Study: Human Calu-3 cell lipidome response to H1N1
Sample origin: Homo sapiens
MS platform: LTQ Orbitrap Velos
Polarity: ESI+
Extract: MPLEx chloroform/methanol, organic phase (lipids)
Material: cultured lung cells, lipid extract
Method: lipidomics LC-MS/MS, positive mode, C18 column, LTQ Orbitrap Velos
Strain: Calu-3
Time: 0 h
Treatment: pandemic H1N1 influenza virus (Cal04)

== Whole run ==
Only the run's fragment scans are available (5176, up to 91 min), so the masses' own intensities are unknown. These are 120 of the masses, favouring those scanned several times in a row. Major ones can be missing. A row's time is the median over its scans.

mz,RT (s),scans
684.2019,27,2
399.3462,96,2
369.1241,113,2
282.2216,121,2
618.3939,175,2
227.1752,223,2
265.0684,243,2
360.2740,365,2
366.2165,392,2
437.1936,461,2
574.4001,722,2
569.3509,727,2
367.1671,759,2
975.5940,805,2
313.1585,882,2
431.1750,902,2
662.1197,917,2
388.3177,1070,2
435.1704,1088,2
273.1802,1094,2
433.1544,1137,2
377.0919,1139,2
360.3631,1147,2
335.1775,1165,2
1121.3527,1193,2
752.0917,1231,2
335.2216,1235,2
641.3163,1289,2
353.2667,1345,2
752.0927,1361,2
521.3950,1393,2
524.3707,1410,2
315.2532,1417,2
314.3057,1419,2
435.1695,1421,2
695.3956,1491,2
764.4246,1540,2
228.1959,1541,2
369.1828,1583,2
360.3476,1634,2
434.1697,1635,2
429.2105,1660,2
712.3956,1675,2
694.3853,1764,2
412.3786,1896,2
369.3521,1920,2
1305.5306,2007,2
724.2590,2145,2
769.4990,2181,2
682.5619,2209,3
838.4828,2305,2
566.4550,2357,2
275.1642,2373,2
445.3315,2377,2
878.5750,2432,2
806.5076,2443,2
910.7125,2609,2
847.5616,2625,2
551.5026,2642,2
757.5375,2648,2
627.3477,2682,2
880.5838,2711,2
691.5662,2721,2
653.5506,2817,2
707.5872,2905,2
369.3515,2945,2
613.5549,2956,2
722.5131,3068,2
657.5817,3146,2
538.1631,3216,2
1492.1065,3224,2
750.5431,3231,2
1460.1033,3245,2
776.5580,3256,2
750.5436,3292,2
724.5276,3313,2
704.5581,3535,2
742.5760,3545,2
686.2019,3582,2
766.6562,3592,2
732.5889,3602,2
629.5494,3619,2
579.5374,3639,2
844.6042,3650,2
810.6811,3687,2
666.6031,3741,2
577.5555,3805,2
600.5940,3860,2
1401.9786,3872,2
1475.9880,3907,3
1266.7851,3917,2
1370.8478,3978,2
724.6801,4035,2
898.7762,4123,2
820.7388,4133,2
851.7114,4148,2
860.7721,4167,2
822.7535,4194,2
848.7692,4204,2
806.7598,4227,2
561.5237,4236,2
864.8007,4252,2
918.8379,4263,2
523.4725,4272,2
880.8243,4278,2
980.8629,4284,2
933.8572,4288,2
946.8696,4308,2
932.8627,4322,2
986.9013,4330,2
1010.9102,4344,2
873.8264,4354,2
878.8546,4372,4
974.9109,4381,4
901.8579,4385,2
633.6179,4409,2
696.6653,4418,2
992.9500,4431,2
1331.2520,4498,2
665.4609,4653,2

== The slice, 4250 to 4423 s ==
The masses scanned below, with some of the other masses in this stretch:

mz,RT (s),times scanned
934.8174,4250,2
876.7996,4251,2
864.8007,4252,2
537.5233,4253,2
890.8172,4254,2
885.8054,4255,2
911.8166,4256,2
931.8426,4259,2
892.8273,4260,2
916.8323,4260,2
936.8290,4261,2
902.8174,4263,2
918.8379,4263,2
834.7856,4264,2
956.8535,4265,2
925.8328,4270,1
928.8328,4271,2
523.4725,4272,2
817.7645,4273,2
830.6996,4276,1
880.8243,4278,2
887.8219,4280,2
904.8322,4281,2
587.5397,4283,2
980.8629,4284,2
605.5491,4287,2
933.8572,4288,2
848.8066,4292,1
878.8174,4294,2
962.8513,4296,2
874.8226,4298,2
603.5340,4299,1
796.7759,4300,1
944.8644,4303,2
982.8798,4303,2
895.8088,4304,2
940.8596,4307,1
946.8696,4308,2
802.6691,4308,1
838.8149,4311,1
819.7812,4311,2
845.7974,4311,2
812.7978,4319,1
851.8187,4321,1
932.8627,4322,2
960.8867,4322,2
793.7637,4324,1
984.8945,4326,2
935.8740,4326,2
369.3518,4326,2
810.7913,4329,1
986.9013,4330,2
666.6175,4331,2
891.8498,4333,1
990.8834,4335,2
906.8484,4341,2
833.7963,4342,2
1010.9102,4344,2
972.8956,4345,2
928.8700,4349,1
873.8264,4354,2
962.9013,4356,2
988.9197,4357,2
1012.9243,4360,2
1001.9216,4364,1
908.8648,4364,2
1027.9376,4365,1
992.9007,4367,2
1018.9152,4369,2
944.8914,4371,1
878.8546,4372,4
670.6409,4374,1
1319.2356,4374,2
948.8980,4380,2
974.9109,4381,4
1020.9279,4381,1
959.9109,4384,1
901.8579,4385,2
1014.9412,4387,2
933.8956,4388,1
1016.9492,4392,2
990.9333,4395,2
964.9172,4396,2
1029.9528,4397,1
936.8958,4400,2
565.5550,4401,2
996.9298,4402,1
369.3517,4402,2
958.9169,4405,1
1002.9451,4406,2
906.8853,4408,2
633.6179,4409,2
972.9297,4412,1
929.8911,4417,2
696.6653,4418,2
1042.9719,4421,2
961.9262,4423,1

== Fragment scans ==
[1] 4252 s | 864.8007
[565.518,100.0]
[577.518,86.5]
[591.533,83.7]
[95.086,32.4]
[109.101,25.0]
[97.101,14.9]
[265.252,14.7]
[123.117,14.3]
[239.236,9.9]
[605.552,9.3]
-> Lipid: TG 51:1 (C54H102O6, [M+NH4]+). Sum composition; the individual chains are not resolved.

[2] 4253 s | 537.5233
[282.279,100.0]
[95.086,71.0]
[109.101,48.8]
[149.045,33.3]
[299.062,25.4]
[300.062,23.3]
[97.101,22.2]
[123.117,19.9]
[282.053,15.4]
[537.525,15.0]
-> Fragments with one fitting formula: 149.045 C5H9O5+, 123.117 C9H15+, 109.101 C8H13+, 97.101 C7H13+, 95.086 C7H11+. Formula: undetermined. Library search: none.

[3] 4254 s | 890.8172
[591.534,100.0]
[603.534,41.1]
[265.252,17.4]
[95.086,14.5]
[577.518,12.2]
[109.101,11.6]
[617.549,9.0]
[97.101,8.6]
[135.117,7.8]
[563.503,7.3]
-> [M+NH4]+ of TG 53:2, C56H104O6 (rule-based lipid annotation).

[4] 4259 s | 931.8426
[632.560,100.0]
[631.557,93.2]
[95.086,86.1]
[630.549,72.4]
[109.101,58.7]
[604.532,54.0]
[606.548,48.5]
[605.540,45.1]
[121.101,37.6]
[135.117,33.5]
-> Best formula C58H107NO6 as [M+NH4]+; not identified further.

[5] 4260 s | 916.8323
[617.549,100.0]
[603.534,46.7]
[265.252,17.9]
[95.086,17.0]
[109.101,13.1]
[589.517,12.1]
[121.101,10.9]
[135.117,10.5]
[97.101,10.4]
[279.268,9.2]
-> Lipid: TG 55:3 (C58H106O6, [M+NH4]+).

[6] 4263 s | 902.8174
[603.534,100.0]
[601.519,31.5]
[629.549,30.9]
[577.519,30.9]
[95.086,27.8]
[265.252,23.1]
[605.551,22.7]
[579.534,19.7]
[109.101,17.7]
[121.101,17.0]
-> [M+NH4]+ of TG 54:3, C57H104O6 (rule-based lipid annotation).

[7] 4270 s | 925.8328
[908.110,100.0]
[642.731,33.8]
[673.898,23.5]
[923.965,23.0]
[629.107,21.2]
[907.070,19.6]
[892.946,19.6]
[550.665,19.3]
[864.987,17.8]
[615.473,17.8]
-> Tentative composition C59H109N2O5+. This ion alone may not settle the call.

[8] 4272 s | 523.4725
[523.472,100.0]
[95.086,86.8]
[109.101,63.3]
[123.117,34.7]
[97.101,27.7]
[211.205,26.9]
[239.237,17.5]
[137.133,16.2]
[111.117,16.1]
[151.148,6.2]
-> Composition C33H63O4+; not identified further. Confidence 0.96.

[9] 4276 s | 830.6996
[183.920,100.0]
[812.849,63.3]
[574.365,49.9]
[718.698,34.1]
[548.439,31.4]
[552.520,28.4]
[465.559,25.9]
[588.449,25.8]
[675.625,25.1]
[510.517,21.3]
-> Tentative composition C48H97NO7P+. This scan alone may not settle the call.

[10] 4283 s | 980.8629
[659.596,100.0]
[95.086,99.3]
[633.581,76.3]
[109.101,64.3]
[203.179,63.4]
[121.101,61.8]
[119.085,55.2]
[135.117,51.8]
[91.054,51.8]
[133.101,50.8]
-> triacylglycerol; TG 60:6; C63H110O6; [M+NH4]+.

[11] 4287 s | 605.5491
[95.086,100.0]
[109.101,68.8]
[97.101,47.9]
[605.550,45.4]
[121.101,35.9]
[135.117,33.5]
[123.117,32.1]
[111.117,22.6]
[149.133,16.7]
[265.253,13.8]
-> Composition C39H73O4+; not identified further. Confidence 0.96.

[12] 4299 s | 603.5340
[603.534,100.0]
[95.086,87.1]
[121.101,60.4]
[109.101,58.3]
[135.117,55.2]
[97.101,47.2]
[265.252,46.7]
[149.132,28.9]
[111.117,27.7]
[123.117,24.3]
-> Fragment formulas: 265.252 C18H33O+, 135.117 C10H15+, 121.101 C9H13+, 109.101 C8H13+, 97.101 C7H13+, 95.086 C7H11+. Composition C39H71O4+; not identified further. Confidence 1.00.

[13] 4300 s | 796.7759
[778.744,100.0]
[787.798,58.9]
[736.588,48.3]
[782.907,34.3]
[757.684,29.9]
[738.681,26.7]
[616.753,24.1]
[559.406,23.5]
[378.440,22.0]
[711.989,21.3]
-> Tentative composition C50H102NO5+. This scan alone may not settle the call.

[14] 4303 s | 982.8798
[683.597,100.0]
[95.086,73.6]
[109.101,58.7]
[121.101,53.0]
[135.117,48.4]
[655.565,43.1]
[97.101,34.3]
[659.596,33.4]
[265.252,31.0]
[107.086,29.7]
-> Fragment formulas: 683.597 C45H79O4+, 121.101 C9H13+, 109.101 C8H13+, 95.086 C7H11+. Level 3: TG 60:5 | C63H112O6 | [M+NH4]+.

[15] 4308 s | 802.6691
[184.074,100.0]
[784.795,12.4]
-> [M+H]+ of PC O-38:1, C46H92NO7P (rule-based lipid annotation).

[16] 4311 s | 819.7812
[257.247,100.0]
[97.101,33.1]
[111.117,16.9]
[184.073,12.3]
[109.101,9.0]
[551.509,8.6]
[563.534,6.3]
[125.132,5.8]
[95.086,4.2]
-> Likely formula C53H102O5 ([M+H]+, ion C53H103O5+). Confidence 0.93.

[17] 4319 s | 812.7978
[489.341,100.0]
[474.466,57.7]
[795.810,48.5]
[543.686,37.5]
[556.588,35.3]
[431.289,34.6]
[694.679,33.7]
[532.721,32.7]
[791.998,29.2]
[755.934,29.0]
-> Tentative composition C51H104NO5+. What was isolated is the M+2 isotope of that ion.

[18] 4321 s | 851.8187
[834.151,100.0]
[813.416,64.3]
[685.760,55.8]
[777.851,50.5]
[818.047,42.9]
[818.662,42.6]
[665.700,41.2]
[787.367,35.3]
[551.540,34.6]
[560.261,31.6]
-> Tentative composition C53H107N2O5+. This ion alone may not settle the call.

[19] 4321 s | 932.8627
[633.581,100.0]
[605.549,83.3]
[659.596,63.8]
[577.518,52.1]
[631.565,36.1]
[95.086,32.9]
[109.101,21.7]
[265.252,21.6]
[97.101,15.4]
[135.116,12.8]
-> Fragments: 659.596 C43H79O4+, 633.581 C41H77O4+, 605.549 C39H73O4+. [M+NH4]+ of TG 56:2, C59H110O6 (rule-based lipid annotation). Only the total of carbons and double bonds is known.

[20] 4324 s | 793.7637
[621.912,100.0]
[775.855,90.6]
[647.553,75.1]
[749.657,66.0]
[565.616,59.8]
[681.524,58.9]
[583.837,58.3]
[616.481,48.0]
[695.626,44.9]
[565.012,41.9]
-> Tentative composition C51H101O5+. This ion alone may not settle the call.

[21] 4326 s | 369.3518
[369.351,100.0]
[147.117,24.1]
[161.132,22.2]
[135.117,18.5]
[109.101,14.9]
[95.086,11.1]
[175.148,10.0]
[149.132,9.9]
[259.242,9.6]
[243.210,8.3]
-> Composition C27H45+; not identified further. Confidence 1.00.

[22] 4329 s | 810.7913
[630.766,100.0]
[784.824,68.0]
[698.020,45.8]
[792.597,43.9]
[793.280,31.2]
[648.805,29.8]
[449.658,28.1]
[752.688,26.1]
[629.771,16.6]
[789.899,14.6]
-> Tentative composition C51H104NO5+. This scan alone may not settle the call.

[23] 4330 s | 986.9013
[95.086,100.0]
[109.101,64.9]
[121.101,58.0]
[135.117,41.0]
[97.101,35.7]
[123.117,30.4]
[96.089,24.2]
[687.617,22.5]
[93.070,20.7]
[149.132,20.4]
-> Fragments with one fitting formula: 135.117 C10H15+, 121.101 C9H13+, 109.101 C8H13+, 97.101 C7H13+, 95.086 C7H11+. Formula: undetermined. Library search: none.

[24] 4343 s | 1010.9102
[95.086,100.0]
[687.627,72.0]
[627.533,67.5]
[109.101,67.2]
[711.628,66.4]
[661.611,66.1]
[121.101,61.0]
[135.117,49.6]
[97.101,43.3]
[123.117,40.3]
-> [M+NH4]+ of TG 62:5, C65H116O6 (rule-based lipid annotation).

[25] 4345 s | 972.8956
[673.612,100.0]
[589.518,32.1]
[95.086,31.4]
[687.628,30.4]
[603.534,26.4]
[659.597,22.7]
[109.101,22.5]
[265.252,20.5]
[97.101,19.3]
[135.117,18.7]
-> [M+NH4]+ of TG 59:3, C62H114O6 (rule-based lipid annotation).

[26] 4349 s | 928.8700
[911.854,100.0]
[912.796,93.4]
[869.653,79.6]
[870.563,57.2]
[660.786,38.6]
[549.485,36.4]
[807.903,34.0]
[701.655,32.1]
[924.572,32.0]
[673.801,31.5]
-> Tentative composition C60H114NO5+. This ion alone may not settle the call.

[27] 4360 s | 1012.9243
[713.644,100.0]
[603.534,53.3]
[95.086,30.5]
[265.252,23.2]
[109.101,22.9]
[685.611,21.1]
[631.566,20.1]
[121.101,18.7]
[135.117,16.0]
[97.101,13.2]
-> [M+NH4]+ of TG 62:4, C65H118O6 (rule-based lipid annotation). Sum composition; the individual chains are not resolved.

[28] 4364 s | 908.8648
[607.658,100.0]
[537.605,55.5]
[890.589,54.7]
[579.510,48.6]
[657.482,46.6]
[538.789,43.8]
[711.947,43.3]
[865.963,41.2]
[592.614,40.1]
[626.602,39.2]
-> Tentative composition C57H114NO6+.

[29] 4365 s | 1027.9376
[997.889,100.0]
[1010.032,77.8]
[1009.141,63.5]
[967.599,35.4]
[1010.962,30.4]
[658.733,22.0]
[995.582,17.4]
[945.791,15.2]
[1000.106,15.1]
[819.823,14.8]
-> Tentative composition C65H123N2O6+. This ion alone may not settle the call.

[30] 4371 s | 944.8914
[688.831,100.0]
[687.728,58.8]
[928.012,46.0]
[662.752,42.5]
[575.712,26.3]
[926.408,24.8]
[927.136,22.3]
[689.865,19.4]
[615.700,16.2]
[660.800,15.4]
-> Tentative composition C61H116NO5+. What was isolated is the M+2 isotope of that ion.

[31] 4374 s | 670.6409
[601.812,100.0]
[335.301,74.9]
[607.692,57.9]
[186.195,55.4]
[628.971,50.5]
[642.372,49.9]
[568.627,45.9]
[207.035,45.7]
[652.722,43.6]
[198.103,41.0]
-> Tentative composition C45H82NO2+. What was isolated is the M+2 isotope of that ion.

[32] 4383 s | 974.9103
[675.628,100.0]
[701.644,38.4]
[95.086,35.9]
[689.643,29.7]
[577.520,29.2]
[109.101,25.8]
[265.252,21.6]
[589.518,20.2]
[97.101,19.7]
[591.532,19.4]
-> Level 3: TG 59:2 | C62H116O6 | [M+NH4]+. Sum composition; the individual chains are not resolved.

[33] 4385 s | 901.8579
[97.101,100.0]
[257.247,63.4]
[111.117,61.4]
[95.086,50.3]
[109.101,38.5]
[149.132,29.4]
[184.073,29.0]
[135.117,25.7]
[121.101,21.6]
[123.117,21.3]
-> Fragments: 257.247 C16H33O2+, 111.117 C8H15+, 97.101 C7H13+. Tentative composition C59H113O5+.

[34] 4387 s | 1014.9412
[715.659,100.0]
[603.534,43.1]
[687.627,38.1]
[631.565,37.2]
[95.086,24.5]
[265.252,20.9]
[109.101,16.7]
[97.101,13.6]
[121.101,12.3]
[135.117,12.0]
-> Assigned ions: 715.659 C47H87O4+, 687.627 C45H83O4+, 631.565 C41H75O4+, 603.534 C39H71O4+. Level 3: TG 62:3 | C65H120O6 | [M+NH4]+.

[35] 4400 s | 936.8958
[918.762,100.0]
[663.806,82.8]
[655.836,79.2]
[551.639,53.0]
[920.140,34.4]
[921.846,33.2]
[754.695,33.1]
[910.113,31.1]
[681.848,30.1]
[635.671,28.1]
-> Composition C59H118NO6+; not identified further.

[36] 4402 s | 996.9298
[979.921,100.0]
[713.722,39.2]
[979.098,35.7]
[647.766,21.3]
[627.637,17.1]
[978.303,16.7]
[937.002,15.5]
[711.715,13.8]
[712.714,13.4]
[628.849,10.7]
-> Tentative composition C65H122NO5+. This ion alone may not settle the call.

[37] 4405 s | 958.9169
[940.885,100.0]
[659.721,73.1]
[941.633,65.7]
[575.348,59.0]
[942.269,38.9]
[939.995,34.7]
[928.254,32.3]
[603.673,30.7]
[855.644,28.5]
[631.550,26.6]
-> Tentative composition C62H120NO5+.

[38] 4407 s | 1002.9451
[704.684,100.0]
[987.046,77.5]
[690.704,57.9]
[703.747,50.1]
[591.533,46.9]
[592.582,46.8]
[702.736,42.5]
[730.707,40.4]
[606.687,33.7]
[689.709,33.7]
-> Tentative composition C64H124NO6+. This scan alone may not settle the call.

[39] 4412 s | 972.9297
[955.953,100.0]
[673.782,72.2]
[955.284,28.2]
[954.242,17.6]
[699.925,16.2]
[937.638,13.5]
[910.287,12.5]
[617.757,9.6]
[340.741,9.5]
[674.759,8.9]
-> Tentative composition C63H122NO5+. This scan alone may not settle the call.

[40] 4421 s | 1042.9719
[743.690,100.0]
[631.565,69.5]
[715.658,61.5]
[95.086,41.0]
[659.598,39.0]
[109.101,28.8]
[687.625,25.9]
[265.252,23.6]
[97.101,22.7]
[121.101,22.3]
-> Tentative composition C67H128NO6+.

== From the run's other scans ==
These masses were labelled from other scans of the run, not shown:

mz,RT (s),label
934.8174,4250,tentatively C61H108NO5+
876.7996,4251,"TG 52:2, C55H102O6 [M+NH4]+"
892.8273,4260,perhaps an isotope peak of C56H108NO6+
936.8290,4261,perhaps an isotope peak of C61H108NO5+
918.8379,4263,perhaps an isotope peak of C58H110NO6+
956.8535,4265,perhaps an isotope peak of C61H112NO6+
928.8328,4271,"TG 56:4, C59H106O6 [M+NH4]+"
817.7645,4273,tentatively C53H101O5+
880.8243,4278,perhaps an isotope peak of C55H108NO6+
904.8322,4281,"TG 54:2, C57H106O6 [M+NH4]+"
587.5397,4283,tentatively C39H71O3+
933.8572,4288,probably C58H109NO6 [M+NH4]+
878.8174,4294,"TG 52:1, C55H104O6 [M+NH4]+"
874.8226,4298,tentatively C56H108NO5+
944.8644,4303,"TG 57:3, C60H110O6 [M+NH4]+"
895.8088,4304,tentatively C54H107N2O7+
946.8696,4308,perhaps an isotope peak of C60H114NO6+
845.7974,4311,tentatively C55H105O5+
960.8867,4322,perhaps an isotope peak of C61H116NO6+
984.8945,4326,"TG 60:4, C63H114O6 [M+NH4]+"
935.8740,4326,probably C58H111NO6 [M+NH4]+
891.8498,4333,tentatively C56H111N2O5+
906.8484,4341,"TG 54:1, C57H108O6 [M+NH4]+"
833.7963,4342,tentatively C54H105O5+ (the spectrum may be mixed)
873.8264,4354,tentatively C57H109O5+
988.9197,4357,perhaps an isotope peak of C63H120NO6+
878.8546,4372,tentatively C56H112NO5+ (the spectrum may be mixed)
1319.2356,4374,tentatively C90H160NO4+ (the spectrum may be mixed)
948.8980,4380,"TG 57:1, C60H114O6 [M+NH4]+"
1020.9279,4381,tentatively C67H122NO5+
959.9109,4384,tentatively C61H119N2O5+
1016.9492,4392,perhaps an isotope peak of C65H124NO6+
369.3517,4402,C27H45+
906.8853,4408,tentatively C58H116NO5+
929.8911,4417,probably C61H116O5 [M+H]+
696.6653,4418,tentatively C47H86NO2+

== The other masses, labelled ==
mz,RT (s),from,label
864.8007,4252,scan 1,"TG 51:1, C54H102O6 [M+NH4]+"
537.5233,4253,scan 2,unknown
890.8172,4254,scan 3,"TG 53:2, C56H104O6 [M+NH4]+"
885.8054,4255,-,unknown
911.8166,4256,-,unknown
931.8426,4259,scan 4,probably C58H107NO6 [M+NH4]+
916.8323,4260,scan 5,"TG 55:3, C58H106O6 [M+NH4]+"
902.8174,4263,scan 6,"TG 54:3, C57H104O6 [M+NH4]+"
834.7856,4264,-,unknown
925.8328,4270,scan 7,tentatively C59H109N2O5+
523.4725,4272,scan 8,C33H63O4+
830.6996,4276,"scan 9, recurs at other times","tentatively C48H97NO7P+ (perhaps background, or a peak's tail)"
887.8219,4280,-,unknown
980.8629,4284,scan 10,"TG 60:6, C63H110O6 [M+NH4]+"
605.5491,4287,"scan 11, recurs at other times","C39H73O4+ (perhaps background, or a peak's tail)"
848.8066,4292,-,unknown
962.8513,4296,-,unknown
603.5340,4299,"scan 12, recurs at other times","C39H71O4+ (perhaps background, or a peak's tail)"
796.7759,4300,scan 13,tentatively C50H102NO5+
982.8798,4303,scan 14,"TG 60:5, C63H112O6 [M+NH4]+"
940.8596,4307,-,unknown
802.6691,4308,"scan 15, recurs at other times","PC O-38:1, C46H92NO7P [M+H]+ (perhaps background, or a peak's tail)"
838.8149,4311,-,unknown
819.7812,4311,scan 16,probably C53H102O5 [M+H]+
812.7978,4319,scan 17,perhaps an isotope peak of C51H104NO5+
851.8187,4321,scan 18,tentatively C53H107N2O5+
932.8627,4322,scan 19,"TG 56:2, C59H110O6 [M+NH4]+"
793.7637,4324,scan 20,tentatively C51H101O5+
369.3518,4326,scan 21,C27H45+
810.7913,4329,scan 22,tentatively C51H104NO5+
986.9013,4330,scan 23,unknown
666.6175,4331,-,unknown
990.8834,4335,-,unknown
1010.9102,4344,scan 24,"TG 62:5, C65H116O6 [M+NH4]+"
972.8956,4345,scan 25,"TG 59:3, C62H114O6 [M+NH4]+"
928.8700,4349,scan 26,tentatively C60H114NO5+
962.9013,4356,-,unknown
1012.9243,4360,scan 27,"TG 62:4, C65H118O6 [M+NH4]+"
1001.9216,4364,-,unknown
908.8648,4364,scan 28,tentatively C57H114NO6+
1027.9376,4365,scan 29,tentatively C65H123N2O6+
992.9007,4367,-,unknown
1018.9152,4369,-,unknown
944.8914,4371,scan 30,perhaps an isotope peak of C61H116NO5+
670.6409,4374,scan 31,perhaps an isotope peak of C45H82NO2+
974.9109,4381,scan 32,"TG 59:2, C62H116O6 [M+NH4]+"
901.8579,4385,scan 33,tentatively C59H113O5+
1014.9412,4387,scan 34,"TG 62:3, C65H120O6 [M+NH4]+"
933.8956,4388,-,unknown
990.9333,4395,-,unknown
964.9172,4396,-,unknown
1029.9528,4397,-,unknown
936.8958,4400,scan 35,probably C59H118NO6+
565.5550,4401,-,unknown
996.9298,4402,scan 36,tentatively C65H122NO5+
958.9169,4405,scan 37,tentatively C62H120NO5+
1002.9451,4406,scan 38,tentatively C64H124NO6+
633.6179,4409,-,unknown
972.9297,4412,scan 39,tentatively C63H122NO5+
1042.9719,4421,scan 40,tentatively C67H128NO6+
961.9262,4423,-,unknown